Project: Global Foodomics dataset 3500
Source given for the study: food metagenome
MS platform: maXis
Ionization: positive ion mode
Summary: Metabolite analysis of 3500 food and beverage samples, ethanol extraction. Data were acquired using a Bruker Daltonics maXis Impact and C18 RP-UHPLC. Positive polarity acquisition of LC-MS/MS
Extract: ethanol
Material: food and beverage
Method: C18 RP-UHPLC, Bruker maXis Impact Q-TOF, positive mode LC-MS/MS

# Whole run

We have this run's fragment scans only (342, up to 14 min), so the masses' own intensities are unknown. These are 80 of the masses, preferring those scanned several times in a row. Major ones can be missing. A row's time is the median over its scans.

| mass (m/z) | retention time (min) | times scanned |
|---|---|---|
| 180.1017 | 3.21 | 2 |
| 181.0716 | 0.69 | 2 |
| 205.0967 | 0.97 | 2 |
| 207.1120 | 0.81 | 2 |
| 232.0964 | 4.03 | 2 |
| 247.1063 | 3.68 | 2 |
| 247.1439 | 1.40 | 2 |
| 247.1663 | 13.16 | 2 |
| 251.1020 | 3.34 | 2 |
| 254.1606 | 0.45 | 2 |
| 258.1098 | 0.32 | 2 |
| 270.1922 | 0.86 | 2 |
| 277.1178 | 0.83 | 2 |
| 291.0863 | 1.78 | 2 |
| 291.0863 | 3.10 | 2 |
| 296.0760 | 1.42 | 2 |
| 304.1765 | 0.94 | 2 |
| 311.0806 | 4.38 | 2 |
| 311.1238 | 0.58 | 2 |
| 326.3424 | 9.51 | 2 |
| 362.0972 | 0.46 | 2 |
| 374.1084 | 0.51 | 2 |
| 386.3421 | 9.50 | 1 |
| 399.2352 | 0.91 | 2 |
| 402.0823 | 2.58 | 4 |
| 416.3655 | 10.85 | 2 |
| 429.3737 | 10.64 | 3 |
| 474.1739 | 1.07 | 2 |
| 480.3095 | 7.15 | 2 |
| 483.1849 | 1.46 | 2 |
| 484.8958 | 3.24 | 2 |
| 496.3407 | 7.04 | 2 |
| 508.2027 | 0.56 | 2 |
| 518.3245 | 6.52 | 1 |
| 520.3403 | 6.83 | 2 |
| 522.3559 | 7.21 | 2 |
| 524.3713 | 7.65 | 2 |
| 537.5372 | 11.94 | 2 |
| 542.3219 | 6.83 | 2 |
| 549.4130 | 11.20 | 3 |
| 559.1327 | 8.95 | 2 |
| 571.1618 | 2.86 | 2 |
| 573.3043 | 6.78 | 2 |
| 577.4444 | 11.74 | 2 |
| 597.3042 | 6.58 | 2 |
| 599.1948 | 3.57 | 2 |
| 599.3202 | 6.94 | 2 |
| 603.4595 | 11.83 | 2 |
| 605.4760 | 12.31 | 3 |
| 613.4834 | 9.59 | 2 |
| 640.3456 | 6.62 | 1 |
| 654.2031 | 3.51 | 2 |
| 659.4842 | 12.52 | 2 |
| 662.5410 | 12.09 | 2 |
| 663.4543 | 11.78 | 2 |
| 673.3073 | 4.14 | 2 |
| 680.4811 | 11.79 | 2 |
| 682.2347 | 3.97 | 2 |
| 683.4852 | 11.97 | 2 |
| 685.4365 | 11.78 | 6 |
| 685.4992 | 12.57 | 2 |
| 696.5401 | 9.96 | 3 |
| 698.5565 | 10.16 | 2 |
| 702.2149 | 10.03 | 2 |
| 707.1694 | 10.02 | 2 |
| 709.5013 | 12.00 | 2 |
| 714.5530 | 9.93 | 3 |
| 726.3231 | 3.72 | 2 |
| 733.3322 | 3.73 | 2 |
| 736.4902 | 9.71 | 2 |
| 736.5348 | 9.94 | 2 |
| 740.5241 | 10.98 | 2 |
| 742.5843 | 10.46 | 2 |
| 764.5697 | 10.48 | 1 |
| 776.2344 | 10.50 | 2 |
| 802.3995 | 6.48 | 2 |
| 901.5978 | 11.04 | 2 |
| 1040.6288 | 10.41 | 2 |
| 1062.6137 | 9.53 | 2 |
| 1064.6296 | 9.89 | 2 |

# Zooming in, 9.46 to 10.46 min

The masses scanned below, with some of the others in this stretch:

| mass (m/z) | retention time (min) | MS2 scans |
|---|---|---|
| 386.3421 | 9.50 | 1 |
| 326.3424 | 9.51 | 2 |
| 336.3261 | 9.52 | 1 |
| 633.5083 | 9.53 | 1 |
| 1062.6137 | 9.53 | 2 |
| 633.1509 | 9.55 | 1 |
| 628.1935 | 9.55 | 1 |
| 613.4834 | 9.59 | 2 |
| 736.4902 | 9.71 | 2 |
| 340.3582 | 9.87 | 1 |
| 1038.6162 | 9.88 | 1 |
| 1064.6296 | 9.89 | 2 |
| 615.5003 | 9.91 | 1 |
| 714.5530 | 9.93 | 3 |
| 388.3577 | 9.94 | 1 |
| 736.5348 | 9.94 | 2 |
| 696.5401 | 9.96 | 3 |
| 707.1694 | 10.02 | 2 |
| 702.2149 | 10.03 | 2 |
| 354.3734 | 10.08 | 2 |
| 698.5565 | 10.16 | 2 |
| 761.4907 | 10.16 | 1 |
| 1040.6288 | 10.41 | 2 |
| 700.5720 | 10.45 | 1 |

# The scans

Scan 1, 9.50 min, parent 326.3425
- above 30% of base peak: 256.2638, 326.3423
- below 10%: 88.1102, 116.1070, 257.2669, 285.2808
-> Assigned ions: 256.2638 C16H34NO+, 116.1070 C6H14NO+. C21H44NO+; most likely C21H43NO as [M+H]+. No structure assigned. Confidence 0.98. Class: Fatty Acyls.
Ranked candidates for C21H43NO [M+H]+: amylamine-C16:0, CCCCCCCCCCCCCCCC(=O)NCCCCC 0.16 | N-(3-methylbutyl)hexadecanamide, CCCCCCCCCCCCCCCC(=O)NCCC(C)C 0.10 | CCCCCCCCCCCCCCCC(=O)NCC(C)CC (in silico) 0.06 | something else 0.68

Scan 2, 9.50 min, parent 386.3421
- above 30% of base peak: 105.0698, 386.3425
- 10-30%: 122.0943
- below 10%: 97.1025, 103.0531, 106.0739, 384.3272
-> Ion formula C26H44NO+; adduct and structure open. Confidence 1.00.

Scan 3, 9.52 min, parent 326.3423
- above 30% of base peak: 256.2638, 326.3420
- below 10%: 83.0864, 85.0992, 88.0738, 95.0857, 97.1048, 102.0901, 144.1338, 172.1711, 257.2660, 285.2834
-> Tentatively amylamine-C16:0, CCCCCCCCCCCCCCCC(=O)NCCCCC or a related isomer (C21H43NO, [M+H]+). A better scan would help confirm this. Confidence 0.60.

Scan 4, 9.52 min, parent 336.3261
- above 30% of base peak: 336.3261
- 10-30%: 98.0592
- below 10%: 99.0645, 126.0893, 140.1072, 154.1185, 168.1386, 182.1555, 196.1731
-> A weak lead: FA 18:1 amide of pyrrolidine, C22H41NO, [M+H]+. Confidence 0.55.

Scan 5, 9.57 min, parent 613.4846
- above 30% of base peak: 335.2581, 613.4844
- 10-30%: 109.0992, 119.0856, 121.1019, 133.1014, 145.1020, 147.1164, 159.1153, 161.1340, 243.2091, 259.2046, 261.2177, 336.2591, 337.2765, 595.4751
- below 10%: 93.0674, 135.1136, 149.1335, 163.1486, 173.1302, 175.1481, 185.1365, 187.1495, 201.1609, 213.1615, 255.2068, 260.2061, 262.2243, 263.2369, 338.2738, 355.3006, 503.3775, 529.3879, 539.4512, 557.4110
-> Ion formula C39H65O5+; adduct and structure open. A better scan would help confirm this.

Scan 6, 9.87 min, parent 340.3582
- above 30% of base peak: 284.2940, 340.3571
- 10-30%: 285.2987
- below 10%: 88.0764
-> Precursor loses C4H8 to 284.2940. Fragments: 284.2940 C18H38NO+, 88.0764 C4H10NO+. Tentatively N-butyloctadecanamide, CCCCCCCCCCCCCCCCCC(=O)NCCCC or a related isomer (C22H45NO, [M+H]+). Confidence 0.51.
Ranked candidates for C22H45NO [M+H]+: N-butyloctadecanamide, CCCCCCCCCCCCCCCCCC(=O)NCCCC 0.13 | something else 0.87

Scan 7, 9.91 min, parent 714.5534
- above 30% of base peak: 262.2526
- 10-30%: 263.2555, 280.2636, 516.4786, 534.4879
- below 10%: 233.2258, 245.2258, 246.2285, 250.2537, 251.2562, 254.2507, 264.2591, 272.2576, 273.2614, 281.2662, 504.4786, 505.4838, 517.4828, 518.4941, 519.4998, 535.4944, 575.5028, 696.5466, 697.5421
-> Precursor loses C6H12O6 to 534.4879. Fragment formulas: 516.4786 C34H62NO2+, 262.2526 C18H32N+. A weak lead: HexCer 34:2;O3, C40H75NO9, [M+H]+. Confidence 0.53.

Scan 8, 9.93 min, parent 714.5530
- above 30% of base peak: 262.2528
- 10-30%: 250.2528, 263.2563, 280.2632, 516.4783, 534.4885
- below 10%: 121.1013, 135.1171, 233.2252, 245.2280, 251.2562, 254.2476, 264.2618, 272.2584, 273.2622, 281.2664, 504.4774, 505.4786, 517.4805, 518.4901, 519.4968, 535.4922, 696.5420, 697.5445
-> Precursor loses C6H12O6 to 534.4885. A weak lead: HexCer 34:2;O3, C40H75NO9, [M+H]+. Confidence 0.53.

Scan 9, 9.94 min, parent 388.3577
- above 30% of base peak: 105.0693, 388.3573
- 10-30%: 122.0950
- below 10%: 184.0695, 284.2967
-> Tentatively N-(2-phenylethyl)octadecanamide, CCCCCCCCCCCCCCCCCC(=O)NCCc1ccccc1 or a related isomer (C26H45NO, [M+H]+). This structure is predicted, not taken from a compound database. Confidence 0.67. Class: Fatty Acyls.

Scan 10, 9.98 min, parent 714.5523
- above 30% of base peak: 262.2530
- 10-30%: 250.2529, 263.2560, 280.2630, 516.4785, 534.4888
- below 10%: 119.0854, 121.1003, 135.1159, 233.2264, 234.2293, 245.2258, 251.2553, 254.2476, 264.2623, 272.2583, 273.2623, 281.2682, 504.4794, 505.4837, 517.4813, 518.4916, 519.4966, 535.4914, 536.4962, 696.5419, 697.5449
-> Precursor loses C6H12O6 to 534.4888. Peaks explained: 516.4785 C34H62NO2+, 262.2530 C18H32N+. A weak lead: HexCer 34:2;O3, C40H75NO9, [M+H]+. Confidence 0.53.

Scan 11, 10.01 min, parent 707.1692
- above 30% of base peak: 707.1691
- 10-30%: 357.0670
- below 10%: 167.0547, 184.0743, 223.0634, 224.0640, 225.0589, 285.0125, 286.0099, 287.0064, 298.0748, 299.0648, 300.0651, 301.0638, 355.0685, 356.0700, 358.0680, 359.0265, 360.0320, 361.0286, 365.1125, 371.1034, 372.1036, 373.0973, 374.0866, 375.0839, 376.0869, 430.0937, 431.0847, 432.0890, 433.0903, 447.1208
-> Likely siloxane background ion. A better scan would help confirm this. Confidence 0.93.

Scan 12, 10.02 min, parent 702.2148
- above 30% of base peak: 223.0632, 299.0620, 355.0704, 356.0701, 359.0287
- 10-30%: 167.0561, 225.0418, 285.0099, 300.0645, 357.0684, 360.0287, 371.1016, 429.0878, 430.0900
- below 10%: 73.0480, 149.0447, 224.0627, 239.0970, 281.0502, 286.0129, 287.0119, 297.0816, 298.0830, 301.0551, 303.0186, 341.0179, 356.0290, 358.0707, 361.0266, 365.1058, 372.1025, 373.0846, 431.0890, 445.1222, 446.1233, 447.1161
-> Likely siloxane background ion. Confidence 0.95.

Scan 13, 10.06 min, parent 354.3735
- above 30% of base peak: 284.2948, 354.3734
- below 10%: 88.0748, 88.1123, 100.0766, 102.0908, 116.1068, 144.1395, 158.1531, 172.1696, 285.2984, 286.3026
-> C23H48NO+; most likely C23H47NO as [M+H]+. No structure assigned. Confidence 1.00. Class: Fatty Acyls.

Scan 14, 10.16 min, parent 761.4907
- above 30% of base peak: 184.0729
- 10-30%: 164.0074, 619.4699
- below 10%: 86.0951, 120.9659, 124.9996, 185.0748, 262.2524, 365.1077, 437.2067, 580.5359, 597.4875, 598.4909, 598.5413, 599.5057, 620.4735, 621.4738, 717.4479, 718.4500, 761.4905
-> Tentative composition C41H72NNaO8P+. What was isolated is the M+1 isotope of that ion. Confidence 0.83.

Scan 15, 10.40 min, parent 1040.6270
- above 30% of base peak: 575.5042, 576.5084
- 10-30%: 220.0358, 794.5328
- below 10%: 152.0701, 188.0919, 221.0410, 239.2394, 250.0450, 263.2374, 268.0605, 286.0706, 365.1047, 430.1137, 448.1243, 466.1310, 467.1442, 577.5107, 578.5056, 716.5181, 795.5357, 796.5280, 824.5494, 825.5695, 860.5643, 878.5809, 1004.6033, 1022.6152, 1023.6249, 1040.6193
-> Peaks explained: 575.5042 C37H67O4+, 220.0358 C7H11NO5P+. C51H95NO18P+; most likely C51H94NO18P as [M+H]+. No structure assigned. Confidence 0.82.

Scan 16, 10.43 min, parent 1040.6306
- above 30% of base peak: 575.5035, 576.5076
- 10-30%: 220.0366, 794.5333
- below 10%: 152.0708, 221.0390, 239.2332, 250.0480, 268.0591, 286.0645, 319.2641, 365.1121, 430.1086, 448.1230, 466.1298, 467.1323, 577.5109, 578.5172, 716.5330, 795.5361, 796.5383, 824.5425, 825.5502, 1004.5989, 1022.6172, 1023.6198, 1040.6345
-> Fragment formulas: 575.5035 C37H67O4+, 220.0366 C7H11NO5P+. C51H95NO18P+; most likely C51H94NO18P as [M+H]+. No structure assigned. Confidence 0.82.

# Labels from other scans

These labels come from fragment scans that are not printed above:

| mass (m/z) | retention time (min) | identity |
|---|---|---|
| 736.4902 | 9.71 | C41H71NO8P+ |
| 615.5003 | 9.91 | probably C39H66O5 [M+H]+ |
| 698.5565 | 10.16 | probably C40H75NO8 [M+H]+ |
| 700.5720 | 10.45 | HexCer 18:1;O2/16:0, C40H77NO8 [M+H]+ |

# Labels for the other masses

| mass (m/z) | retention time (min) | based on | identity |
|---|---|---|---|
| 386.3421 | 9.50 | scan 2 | C26H44NO+ |
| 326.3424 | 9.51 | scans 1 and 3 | tentatively amylamine-C16:0 or an isomer, C21H43NO [M+H]+, usually a lab contaminant |
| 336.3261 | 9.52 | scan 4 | tentatively FA 18:1 amide of pyrrolidine, C22H41NO [M+H]+, usually a lab contaminant |
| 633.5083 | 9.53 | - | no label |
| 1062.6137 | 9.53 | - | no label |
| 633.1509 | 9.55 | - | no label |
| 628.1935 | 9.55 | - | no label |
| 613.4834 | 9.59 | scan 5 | probably C39H65O5+ |
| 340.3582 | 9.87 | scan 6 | tentatively N-butyloctadecanamide or an isomer, C22H45NO [M+H]+ |
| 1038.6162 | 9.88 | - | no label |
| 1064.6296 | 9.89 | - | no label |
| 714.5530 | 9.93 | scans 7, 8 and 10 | tentatively HexCer 34:2;O3, C40H75NO9 [M+H]+ |
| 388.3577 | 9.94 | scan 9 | tentatively N-(2-phenylethyl)octadecanamide or an isomer, C26H45NO [M+H]+ |
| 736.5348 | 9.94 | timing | probably [M+Na]+ of the molecule that gives 714.5530 (tentatively HexCer 34:2;O3) |
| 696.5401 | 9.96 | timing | probably [M+H-H2O]+ of the molecule that gives 714.5530 (tentatively HexCer 34:2;O3) |
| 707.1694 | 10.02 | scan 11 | probably a siloxane background ion |
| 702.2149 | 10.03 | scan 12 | probably a siloxane background ion |
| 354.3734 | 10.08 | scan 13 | probably C23H47NO [M+H]+ |
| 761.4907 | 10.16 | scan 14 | perhaps an isotope peak of C41H72NNaO8P+ |
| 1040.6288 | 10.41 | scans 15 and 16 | probably C51H94NO18P [M+H]+ |

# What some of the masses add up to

- At 9.93 min, 3 masses probably come from one molecule, tentatively HexCer 34:2;O3 (C40H75NO9): 714.5530 [M+H]+, 736.5348 [M+Na]+ and 696.5401 [M+H-H2O]+.